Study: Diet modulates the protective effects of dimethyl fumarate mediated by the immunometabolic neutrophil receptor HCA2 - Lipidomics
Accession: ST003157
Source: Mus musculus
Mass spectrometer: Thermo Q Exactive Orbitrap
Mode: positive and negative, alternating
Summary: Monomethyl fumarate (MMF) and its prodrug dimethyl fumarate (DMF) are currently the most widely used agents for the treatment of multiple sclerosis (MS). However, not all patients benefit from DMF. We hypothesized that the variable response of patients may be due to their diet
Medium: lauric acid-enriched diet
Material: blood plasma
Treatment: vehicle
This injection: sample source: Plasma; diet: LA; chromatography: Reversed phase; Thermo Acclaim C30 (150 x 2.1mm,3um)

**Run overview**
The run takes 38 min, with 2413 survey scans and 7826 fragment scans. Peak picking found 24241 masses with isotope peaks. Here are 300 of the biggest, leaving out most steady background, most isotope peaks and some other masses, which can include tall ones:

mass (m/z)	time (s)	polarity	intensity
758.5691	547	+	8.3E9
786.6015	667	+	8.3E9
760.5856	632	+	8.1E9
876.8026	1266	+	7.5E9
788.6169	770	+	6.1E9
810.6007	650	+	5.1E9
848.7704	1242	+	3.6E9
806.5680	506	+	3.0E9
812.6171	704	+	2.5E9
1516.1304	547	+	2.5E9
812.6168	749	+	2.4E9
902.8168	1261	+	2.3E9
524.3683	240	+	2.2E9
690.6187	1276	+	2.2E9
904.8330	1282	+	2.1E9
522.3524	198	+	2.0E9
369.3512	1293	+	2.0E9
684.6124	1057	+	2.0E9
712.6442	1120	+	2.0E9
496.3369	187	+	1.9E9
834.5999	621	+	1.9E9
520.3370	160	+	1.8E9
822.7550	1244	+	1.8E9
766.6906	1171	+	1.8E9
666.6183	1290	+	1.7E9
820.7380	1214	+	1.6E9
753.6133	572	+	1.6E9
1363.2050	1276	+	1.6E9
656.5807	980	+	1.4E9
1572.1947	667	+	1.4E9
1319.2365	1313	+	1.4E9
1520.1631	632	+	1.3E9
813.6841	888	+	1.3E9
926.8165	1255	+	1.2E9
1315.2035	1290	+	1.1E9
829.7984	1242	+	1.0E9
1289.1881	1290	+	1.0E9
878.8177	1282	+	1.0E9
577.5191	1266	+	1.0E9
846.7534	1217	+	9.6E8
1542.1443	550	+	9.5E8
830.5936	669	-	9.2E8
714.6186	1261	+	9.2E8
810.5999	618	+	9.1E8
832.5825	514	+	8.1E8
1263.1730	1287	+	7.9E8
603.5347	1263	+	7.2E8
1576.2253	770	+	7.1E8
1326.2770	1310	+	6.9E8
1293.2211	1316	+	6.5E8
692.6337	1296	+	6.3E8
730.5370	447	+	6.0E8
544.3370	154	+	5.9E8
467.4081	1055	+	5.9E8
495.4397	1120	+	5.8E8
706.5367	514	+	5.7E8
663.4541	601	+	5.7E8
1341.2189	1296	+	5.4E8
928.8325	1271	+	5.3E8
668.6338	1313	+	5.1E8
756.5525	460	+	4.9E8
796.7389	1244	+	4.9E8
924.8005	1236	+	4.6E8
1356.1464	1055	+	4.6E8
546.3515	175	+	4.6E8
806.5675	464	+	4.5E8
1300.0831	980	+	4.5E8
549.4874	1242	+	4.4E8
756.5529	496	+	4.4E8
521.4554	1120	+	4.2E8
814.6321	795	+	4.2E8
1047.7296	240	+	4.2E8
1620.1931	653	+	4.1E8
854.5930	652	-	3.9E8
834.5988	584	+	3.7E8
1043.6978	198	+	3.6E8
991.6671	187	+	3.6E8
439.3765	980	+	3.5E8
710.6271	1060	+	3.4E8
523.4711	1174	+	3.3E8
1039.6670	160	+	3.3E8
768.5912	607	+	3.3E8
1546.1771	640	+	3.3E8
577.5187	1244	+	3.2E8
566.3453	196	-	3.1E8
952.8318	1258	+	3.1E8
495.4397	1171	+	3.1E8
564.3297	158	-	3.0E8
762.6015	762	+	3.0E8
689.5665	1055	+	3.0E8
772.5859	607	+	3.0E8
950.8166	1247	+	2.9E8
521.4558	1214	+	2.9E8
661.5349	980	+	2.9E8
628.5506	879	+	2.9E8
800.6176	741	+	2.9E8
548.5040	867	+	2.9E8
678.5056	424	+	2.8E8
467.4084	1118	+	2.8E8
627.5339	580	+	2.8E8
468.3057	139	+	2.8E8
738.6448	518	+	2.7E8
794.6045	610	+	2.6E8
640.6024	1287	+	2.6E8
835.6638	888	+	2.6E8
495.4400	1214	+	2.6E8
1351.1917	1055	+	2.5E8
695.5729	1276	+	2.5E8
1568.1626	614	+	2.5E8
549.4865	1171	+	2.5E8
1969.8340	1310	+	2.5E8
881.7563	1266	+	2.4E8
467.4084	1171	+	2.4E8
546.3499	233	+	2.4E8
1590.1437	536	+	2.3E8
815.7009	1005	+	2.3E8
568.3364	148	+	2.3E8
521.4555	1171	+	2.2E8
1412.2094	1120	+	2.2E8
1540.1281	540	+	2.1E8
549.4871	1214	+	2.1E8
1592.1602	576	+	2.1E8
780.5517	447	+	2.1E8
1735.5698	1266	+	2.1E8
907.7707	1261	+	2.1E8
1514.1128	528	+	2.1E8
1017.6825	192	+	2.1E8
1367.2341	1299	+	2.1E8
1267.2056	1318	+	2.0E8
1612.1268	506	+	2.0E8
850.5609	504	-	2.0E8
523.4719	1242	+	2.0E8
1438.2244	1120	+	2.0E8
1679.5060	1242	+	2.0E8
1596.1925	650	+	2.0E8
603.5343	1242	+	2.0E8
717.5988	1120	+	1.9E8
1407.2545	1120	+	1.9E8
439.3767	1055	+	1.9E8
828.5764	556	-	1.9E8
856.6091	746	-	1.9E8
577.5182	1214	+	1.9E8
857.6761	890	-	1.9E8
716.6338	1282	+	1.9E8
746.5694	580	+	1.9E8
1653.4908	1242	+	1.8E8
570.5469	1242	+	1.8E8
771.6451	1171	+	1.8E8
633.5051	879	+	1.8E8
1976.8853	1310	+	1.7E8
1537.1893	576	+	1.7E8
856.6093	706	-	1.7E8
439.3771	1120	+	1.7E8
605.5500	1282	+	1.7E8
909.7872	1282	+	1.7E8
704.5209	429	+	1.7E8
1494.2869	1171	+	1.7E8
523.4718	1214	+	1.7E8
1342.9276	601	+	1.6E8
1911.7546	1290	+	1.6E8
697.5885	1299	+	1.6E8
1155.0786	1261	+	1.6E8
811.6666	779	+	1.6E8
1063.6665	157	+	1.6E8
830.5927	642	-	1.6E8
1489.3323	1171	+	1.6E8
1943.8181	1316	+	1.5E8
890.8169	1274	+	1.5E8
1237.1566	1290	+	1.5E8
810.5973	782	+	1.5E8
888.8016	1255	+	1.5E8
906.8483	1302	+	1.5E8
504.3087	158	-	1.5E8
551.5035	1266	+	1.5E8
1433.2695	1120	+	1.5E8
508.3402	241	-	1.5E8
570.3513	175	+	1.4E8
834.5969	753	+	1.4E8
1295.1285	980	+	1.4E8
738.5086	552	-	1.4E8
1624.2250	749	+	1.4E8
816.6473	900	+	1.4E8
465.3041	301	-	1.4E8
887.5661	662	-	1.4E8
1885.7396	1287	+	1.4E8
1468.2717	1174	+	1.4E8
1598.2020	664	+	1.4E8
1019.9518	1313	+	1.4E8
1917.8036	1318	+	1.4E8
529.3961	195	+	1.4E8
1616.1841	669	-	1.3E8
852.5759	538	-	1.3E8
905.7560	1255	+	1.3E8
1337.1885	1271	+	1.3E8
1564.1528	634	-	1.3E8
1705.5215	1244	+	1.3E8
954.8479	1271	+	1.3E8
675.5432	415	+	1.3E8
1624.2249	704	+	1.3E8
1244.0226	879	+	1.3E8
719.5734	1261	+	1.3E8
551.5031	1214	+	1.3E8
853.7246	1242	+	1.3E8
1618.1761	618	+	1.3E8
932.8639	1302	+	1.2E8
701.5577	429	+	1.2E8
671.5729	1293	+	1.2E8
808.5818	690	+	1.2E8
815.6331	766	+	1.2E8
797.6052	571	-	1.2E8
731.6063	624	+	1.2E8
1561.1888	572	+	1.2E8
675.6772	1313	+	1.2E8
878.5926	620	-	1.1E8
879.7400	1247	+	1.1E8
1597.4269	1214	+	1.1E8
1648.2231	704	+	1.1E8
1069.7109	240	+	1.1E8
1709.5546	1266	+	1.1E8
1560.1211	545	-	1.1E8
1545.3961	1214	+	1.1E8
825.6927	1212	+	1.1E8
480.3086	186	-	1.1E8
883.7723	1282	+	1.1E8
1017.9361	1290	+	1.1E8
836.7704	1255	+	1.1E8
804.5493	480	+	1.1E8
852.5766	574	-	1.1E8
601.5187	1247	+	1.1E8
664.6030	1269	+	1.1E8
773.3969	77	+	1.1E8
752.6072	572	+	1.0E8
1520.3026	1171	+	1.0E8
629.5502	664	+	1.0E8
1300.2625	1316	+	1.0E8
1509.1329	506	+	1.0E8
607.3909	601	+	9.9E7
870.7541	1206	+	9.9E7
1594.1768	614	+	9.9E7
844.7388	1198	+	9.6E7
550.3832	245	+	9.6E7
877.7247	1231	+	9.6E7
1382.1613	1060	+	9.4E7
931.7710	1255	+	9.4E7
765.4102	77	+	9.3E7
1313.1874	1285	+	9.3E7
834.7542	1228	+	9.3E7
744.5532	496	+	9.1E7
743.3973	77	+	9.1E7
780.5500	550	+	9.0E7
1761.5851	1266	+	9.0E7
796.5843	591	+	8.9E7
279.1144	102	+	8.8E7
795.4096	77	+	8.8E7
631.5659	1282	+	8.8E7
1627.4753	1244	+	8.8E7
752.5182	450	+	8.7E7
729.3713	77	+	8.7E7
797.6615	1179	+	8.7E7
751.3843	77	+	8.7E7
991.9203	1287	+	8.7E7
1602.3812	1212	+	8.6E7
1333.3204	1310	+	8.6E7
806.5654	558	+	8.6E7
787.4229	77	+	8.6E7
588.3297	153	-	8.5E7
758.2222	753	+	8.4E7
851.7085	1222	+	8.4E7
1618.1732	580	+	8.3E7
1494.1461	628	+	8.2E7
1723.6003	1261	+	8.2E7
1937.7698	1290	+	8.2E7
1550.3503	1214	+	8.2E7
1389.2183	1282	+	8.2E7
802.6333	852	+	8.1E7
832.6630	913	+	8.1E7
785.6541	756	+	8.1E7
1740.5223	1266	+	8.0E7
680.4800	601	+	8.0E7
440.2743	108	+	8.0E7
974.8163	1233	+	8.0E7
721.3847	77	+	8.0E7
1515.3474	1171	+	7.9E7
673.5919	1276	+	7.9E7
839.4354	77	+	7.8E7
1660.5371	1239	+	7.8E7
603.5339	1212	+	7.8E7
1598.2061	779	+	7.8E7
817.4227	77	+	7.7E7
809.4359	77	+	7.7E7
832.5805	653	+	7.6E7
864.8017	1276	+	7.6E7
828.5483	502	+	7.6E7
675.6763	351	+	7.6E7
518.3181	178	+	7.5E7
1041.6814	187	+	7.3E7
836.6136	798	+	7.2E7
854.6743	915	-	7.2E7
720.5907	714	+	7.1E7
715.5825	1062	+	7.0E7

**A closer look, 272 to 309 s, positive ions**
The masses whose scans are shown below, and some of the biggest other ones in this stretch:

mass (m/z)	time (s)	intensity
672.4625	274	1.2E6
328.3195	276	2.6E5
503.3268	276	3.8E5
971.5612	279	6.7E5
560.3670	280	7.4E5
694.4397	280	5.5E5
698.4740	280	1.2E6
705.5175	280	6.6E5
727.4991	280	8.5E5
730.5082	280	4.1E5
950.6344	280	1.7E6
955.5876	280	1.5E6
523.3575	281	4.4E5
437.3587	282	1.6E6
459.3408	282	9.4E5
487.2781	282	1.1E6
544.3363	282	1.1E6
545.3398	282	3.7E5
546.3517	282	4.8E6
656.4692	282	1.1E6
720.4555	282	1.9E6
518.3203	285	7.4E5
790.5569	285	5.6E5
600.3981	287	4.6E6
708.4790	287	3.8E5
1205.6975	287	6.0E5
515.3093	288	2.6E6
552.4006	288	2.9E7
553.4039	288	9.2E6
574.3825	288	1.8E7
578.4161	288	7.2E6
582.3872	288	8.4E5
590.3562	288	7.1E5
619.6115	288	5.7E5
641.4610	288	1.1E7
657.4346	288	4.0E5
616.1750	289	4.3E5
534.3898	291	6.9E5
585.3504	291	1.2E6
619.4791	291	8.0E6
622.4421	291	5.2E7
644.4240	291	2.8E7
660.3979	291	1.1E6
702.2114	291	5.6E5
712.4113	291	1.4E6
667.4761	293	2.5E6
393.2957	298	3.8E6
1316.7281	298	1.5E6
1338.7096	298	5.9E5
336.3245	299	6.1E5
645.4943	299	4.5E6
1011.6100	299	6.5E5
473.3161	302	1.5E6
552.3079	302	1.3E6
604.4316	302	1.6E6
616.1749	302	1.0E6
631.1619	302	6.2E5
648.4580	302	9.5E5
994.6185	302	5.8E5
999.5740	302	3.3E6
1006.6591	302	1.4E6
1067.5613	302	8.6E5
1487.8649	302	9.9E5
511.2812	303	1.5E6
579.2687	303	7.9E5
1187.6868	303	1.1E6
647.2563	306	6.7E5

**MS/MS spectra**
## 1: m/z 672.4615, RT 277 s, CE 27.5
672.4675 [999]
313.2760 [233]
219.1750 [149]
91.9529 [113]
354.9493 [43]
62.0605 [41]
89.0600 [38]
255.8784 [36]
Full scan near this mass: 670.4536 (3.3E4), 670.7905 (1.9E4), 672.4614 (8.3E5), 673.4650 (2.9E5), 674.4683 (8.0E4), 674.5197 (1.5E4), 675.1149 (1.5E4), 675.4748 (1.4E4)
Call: Small ions: 89.0600 C4H9O2+, 62.0605 C2H8NO+. Possible markers: 89.0600 (polyethylene glycol unit).

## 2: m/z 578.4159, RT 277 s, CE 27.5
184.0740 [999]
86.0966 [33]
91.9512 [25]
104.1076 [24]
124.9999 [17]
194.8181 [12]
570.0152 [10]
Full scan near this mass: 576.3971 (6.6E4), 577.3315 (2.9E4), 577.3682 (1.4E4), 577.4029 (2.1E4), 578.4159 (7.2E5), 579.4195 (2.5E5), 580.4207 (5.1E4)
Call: lysophosphatidylcholine; LPC 22:1; C30H60NO7P; [M+H]+.
Fragment ions: 184.0740 C5H15NO4P+

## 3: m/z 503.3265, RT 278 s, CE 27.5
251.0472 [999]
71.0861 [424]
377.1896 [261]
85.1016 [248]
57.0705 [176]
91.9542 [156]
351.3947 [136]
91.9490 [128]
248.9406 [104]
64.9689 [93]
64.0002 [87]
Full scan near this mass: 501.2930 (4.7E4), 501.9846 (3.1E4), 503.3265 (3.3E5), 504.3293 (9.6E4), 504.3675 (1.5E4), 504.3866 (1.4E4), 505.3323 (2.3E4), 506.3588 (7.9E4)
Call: C30H48O4P+; most likely C30H47O4P as [M+H]+. No structure assigned. Class: Organic phosphoric acids and derivatives.
Fragment ions: 57.0705 C4H9+; 71.0861 C5H11+; 85.1016 C6H13+; 251.0472 C12H12O4P+; 377.1896 C21H30O4P+
Chance of each structure for C30H47O4P [M+H]+: 23% bis(4-nonylphenyl) hydrogen phosphate, CCCCCCCCCc1ccc(OP(=O)(O)Oc2ccc(CCCCCCCCC)cc2)cc1; 5% CC(C)CCCCCCc1ccc(OP(=O)(O)Oc2ccc(CCCCCCC(C)C)cc2)cc1 (in silico); 72% not listed

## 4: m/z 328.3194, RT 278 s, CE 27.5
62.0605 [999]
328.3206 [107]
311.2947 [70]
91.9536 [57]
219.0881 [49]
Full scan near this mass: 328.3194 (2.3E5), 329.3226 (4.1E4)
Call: [M+H]+ of C20H41NO2; probably NAE 18:0, CCCCCCCCCCCCCCCCCC(=O)NCCO or a near isomer. Class: Organonitrogen compounds.
Fragment ions: 62.0605 C2H8NO+; 311.2947 C20H39O2+; 328.3206 C20H42NO2+ precursor
Chance of each structure for C20H41NO2 [M+H]+: 11% NAE 18:0, CCCCCCCCCCCCCCCCCC(=O)NCCO; 89% not listed

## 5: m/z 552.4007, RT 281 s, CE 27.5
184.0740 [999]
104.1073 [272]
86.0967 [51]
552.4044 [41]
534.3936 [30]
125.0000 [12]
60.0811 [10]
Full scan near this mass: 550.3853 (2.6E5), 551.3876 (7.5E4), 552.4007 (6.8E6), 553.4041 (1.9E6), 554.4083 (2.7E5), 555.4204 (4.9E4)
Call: LPC 20:0, C28H58NO7P, [M+H]+; lysophosphatidylcholine by its class-specific fragments. Branching and the place of the chain on the backbone are not determined.
Fragment ions: 86.0967 C5H12N+; 104.1073 C5H14NO+; 184.0740 C5H15NO4P+; 552.4044 C28H59NO7P+ precursor

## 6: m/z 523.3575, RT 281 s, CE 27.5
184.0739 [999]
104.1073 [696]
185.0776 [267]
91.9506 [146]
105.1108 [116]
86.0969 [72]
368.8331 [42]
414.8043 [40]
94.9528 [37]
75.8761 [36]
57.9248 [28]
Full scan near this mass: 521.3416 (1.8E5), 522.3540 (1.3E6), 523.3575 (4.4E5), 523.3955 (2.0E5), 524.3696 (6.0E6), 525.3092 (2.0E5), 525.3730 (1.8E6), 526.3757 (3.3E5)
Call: The ion is C26H53NO7P+. The selected precursor is its M+1 isotope peak.

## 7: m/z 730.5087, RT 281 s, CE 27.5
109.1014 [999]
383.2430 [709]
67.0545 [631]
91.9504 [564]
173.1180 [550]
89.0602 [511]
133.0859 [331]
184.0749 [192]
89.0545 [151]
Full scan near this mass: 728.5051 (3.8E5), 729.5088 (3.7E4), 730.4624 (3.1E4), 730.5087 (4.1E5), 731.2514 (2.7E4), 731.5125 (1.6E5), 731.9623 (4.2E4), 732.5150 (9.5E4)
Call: Small ions: 109.1014 C8H13+, 89.0602 C4H9O2+, 67.0545 C5H7+. Possible markers: 89.0602 (polyethylene glycol unit). Tentative formulas, best first: C39H72NO11+, score 0.43.

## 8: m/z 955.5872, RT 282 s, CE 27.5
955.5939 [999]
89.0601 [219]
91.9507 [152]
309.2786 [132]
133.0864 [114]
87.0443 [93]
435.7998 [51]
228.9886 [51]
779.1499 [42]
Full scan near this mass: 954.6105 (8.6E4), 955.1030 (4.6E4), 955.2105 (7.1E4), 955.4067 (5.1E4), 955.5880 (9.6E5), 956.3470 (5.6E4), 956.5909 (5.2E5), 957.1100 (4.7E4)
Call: Small ions: 89.0601 C4H9O2+, 87.0443 C4H7O2+. Possible markers: 89.0601 (polyethylene glycol unit).

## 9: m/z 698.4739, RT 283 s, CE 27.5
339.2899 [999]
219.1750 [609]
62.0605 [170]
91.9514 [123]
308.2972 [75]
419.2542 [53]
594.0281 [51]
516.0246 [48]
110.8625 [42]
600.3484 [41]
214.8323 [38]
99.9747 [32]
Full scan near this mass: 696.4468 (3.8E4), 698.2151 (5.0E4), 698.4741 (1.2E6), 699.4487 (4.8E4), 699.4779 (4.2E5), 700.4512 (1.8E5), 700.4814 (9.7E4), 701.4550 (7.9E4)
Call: Tentative formulas, best first: C38H69NO8P+, score 0.51. If right, neutral C38H68NO8P, [M+H]+. Under C38H69NO8P+: fragment formulas: 419.2542 C21H40O6P+, 339.2899 C21H39O3+, 308.2972 C20H38NO+, 219.1750 C15H23O+, 62.0605 C2H8NO+.

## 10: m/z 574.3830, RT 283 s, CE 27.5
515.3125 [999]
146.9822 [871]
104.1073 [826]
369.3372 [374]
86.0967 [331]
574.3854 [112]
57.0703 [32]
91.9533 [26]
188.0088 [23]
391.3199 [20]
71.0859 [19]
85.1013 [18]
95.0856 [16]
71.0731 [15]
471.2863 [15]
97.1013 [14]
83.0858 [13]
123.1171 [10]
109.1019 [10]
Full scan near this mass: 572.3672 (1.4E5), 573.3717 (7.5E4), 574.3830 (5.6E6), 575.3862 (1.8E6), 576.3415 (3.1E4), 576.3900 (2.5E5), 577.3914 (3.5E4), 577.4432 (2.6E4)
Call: Appears at about the same time as scan 5, and the two masses fit one molecule, C28H58NO7P, as [M+H]+ there and [M+Na]+ here. That would make the ion C28H58NNaO7P+.
Fragment ions: 86.0967 C5H12N+; 104.1073 C5H14NO+; 146.9822 C2H5NaO4P+; 369.3372 C23H45O3+; 515.3125 C25H49NaO7P+; 574.3854 C28H58NNaO7P+ precursor

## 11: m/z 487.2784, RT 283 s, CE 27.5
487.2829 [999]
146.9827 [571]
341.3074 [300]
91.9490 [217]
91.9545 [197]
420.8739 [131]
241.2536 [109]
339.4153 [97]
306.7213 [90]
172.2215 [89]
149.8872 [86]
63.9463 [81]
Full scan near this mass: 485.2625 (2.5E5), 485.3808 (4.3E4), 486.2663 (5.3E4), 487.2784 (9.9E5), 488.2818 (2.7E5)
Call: Ion formula probably C23H45NaO7P+. This scan alone may not settle the call.

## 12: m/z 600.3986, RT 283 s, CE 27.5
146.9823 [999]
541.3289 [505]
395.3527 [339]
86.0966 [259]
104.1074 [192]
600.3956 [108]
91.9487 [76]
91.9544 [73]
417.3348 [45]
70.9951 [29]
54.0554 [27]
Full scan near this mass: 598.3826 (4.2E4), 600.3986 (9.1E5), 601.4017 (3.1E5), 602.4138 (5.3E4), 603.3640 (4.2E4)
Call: Elutes with scan 2, and the two masses fit one molecule, C30H60NO7P, as [M+H]+ there and [M+Na]+ here. That would make the ion C30H60NNaO7P+.
Fragment ions: 86.0966 C5H12N+; 104.1074 C5H14NO+; 146.9823 C2H5NaO4P+; 541.3289 C27H51NaO7P+; 600.3956 C30H60NNaO7P+ precursor

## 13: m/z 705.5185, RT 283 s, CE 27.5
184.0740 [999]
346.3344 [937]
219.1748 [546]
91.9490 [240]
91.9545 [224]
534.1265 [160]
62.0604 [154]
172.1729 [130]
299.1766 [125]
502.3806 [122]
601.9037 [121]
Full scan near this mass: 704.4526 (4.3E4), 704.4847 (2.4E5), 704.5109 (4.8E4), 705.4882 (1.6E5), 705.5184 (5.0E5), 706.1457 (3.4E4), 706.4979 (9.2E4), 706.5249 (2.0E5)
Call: Small ions: 62.0604 C2H8NO+. Tentative formulas, best first: C37H74N2O8P+, score 0.10.

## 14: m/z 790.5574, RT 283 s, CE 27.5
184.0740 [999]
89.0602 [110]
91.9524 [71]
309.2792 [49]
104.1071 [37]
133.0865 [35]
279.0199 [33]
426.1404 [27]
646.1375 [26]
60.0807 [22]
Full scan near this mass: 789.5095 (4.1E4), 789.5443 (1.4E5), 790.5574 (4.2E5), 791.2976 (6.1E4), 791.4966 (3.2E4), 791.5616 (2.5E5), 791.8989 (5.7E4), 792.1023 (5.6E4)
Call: Ion formula probably C42H81NO10P+.
Fragment ions: 184.0740 C5H15NO4P+; 309.2792 C20H37O2+

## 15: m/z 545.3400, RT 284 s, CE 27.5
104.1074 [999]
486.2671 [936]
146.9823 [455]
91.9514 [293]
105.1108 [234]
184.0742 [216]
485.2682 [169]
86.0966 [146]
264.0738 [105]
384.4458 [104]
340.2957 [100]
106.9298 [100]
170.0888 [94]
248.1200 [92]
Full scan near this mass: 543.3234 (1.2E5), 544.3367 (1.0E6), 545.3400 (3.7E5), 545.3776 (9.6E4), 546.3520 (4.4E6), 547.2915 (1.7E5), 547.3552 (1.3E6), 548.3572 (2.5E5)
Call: Tentatively the lipid LPC 20:4 (C28H50NO7P, [M+H]+). The selected precursor is its M+1 isotope peak.

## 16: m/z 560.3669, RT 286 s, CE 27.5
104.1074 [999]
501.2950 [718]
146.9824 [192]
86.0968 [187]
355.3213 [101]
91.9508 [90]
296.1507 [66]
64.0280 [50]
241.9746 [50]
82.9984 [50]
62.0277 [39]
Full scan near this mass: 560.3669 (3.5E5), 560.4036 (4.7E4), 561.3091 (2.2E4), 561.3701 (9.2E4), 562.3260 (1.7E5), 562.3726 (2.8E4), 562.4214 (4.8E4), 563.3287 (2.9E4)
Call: Probably LPC 19:0, C27H56NO7P, as [M+Na]+.
Fragment ions: 86.0968 C5H12N+; 104.1074 C5H14NO+; 146.9824 C2H5NaO4P+; 355.3213 C22H43O3+; 501.2950 C24H47NaO7P+

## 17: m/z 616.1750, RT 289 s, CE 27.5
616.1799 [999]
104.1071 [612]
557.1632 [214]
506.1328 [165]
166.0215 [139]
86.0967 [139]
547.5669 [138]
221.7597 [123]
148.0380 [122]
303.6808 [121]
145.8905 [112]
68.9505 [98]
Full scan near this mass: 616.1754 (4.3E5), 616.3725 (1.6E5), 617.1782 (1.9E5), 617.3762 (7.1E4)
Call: Small ions: 104.1071 C5H14NO+, 86.0967 C5H12N+. Possible markers: 104.1071 (choline), 86.0967 (leucine or isoleucine immonium).

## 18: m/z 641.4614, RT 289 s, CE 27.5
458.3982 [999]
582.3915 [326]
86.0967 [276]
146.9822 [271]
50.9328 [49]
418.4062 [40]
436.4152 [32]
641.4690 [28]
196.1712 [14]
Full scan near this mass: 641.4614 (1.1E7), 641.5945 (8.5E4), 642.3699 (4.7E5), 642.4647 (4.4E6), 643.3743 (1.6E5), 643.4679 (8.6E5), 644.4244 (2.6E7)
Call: C33H67N2NaO6P+; most likely C33H67N2O6P as [M+Na]+. No structure assigned.
Fragment ions: 86.0967 C5H12N+; 146.9822 C2H5NaO4P+; 582.3915 C30H58NNaO6P+; 641.4690 C33H67N2NaO6P+ precursor

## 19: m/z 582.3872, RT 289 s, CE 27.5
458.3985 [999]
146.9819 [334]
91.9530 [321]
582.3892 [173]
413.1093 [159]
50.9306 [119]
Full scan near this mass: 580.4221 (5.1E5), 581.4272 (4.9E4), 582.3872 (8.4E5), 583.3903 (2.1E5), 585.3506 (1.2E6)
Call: Ion formula probably C30H58NNaO6P+. Another ion of the same compound would help confirm this.
Fragment ions: 146.9819 C2H5NaO4P+; 458.3985 C28H53NNaO2+; 582.3892 C30H58NNaO6P+ precursor

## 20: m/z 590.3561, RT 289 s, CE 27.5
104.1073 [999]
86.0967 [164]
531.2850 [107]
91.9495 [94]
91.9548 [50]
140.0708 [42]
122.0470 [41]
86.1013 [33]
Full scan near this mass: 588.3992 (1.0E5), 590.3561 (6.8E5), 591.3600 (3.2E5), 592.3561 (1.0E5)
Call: Elutes with scan 5, and together they fit one molecule, C28H58NO7P, as [M+H]+ there and [M+K]+ here. Tentatively the lipid PC O-20:0 (C28H58NO7P, [M+K]+). Another ion of the same compound would help confirm this.
Fragment ions: 86.0967 C5H12N+; 104.1073 C5H14NO+; 140.0708 C7H10NO2+; 531.2850 C25H49KO7P+

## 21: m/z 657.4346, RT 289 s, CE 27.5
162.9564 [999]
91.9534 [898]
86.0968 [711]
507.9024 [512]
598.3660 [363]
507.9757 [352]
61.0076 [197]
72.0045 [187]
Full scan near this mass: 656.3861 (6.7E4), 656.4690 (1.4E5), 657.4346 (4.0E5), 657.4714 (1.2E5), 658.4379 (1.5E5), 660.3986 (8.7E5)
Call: Appears at about the same time as scan 18, and the two masses fit one molecule, C33H67N2O6P, as [M+Na]+ there and [M+K]+ here. Lipid SM 28:1;O2 (C33H67N2O6P, [M+K]+); chains and positions are not fixed. Another ion of the same compound would help confirm this.
Fragment ions: 86.0968 C5H12N+; 162.9564 C2H5KO4P+; 598.3660 C30H58KNO6P+

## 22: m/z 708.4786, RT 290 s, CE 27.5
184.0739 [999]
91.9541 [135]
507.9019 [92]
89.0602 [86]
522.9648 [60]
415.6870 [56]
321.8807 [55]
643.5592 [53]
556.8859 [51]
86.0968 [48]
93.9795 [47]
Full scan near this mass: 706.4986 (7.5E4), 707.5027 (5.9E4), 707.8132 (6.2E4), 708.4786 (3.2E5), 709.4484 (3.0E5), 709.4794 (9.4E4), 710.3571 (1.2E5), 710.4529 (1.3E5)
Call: Tentatively the lipid PC 28:1;O2 (C36H71NO10P, [M]+).
Fragment ions: 86.0968 C5H12N+; 184.0739 C5H15NO4P+

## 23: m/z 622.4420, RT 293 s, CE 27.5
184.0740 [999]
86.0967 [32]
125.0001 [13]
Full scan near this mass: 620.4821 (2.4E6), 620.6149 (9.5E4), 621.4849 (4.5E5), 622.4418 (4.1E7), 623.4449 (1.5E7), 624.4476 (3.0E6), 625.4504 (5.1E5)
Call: The ion is C32H65NO8P+. Class: Glycerophospholipids.
Fragment ions: 184.0740 C5H15NO4P+

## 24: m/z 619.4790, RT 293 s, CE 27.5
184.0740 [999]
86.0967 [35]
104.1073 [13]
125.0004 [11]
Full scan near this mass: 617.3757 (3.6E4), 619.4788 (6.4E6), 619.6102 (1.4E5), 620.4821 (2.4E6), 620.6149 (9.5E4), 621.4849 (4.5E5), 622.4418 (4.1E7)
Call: Elutes with scan 21, and together they fit one molecule, C33H67N2O6P, as [M+K]+ there and [M+H]+ here. Lipid SM 28:1;O2 (C33H67N2O6P, [M+H]+); chains and positions are not fixed.
Fragment ions: 184.0740 C5H15NO4P+

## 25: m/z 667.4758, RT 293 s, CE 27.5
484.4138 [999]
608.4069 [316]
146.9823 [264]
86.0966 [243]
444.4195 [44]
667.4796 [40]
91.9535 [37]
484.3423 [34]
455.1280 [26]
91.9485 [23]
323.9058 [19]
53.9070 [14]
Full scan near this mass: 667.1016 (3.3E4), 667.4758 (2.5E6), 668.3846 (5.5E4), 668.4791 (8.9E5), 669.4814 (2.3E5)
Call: Lipid SM 30:2;O2 (C35H69N2O6P, [M+Na]+); chains and positions are not fixed.
Fragment ions: 86.0966 C5H12N+; 146.9823 C2H5NaO4P+; 608.4069 C32H60NNaO6P+; 667.4796 C35H69N2NaO6P+ precursor

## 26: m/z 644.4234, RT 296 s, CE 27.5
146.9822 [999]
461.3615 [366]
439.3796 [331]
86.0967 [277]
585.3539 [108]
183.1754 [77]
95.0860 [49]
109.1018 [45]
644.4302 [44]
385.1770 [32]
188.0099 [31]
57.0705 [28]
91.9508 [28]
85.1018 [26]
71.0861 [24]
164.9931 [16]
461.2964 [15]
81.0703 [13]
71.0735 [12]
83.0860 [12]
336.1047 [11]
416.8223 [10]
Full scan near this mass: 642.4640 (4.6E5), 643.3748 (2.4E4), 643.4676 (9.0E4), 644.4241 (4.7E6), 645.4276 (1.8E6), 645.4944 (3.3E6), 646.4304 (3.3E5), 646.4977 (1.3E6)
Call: Elutes with scan 23, and together they fit one molecule, C32H64NO8P, as [M+H]+ there and [M+Na]+ here. Tentatively the lipid PC 24:0 (C32H64NO8P, [M+Na]+).
Fragment ions: 86.0967 C5H12N+; 95.0860 C7H11+; 109.1018 C8H13+; 146.9822 C2H5NaO4P+; 183.1754 C12H23O+; 585.3539 C29H55NaO8P+; 644.4302 C32H64NNaO8P+ precursor

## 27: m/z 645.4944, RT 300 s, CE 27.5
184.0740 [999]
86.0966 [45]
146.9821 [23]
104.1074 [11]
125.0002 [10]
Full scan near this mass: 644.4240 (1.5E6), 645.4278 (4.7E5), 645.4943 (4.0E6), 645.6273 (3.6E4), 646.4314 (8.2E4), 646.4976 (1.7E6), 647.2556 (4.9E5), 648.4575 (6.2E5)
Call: Lipid SM 30:2;O2 (C35H69N2O6P, [M+H]+); chains and positions are not fixed.
Fragment ions: 86.0966 C5H12N+; 184.0740 C5H15NO4P+

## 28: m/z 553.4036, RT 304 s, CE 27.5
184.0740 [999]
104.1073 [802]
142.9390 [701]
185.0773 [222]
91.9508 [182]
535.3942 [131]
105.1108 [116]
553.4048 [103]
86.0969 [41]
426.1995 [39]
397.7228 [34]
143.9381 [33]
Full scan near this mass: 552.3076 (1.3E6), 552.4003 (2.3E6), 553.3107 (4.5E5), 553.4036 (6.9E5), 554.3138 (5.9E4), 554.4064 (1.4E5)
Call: Probably PC O-20:0, C28H58NO7P, as [M+H]+. The selected precursor is its M+1 isotope peak.

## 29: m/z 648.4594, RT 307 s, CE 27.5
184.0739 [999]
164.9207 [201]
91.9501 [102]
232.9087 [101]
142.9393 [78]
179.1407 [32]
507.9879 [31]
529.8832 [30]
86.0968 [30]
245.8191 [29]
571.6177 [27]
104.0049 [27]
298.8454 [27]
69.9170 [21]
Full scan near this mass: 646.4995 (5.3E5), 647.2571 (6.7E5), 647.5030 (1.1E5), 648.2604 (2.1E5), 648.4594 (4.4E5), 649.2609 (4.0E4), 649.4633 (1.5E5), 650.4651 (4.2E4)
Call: [M+H]+ of PC 26:1, C34H66NO8P (rule-based lipid annotation). Sum composition; the individual chains are not resolved.
Fragment ions: 184.0739 C5H15NO4P+

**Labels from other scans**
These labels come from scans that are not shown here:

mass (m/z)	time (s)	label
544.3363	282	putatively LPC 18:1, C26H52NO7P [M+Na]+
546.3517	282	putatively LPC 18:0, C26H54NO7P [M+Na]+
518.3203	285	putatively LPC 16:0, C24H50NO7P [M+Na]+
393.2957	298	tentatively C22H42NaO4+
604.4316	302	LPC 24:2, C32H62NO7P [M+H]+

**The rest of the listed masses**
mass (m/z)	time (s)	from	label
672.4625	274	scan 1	no label
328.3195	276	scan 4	likely NAE 18:0 or an isomer, C20H41NO2 [M+H]+
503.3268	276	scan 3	probably C30H47O4P [M+H]+
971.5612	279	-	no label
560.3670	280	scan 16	likely LPC 19:0, C27H56NO7P [M+Na]+
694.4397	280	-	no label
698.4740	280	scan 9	no label
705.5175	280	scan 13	no label
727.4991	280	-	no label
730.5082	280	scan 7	no label
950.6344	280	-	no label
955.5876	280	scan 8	no label
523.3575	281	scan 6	perhaps an isotope peak of C26H53NO7P+
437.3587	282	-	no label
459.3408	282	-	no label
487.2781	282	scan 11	tentatively C23H45NaO7P+
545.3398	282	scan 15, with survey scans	probably an isotope peak of 544.3363
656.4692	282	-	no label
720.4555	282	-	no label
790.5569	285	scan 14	tentatively C42H81NO10P+
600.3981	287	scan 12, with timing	probably [M+Na]+ of the molecule that gives 578.4161 (LPC 22:1)
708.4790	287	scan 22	tentatively PC 28:1;O2, C36H71NO10P [M]+
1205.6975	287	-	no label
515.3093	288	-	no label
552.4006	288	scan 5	LPC 20:0, C28H58NO7P [M+H]+
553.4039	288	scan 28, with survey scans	probably an isotope peak of 552.4006
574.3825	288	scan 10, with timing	probably [M+Na]+ of the molecule that gives 552.4006 (LPC 20:0)
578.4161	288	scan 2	LPC 22:1, C30H60NO7P [M+H]+
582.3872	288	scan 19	tentatively C30H58NNaO6P+
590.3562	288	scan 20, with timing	probably [M+K]+ of the molecule that gives 552.4006 (LPC 20:0)
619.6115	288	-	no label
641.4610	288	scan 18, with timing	probably [M+Na]+ of the molecule that gives 619.4791 (SM 28:1;O2)
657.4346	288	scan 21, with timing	probably [M+K]+ of the molecule that gives 619.4791 (SM 28:1;O2)
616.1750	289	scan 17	no label
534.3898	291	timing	probably [M+H-H2O]+ of the molecule that gives 552.4006 (LPC 20:0)
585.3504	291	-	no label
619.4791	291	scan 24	SM 28:1;O2, C33H67N2O6P [M+H]+
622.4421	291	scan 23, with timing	probably [M+H]+ of the molecule that gives 644.4240 (tentatively PC 24:0)
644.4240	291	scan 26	tentatively PC 24:0, C32H64NO8P [M+Na]+
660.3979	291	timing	probably [M+K]+ of the molecule that gives 644.4240 (tentatively PC 24:0)
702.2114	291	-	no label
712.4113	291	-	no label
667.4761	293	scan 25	SM 30:2;O2, C35H69N2O6P [M+Na]+
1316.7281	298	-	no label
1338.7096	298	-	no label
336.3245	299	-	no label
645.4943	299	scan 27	SM 30:2;O2, C35H69N2O6P [M+H]+
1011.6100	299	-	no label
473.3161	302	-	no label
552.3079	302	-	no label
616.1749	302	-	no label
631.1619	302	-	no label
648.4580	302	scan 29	PC 26:1, C34H66NO8P [M+H]+
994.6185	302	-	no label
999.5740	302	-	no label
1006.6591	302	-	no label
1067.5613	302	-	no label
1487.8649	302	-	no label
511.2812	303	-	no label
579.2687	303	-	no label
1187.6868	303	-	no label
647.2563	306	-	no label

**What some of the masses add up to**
- At 288 s, 4 masses probably come from one molecule, LPC 20:0 (C28H58NO7P): 552.4006 [M+H]+, 574.3825 [M+Na]+, 590.3562 [M+K]+ and 534.3898 [M+H-H2O]+.
- At 288 s, 2 masses probably come from one molecule, LPC 22:1 (C30H60NO7P): 578.4161 [M+H]+ and 600.3981 [M+Na]+.
- At 291 s, 3 masses probably come from one molecule, SM 28:1;O2 (C33H67N2O6P): 619.4791 [M+H]+, 641.4610 [M+Na]+ and 657.4346 [M+K]+.
- At 291 s, 3 masses probably come from one molecule, tentatively PC 24:0 (C32H64NO8P): 644.4240 [M+Na]+, 622.4421 [M+H]+ and 660.3979 [M+K]+.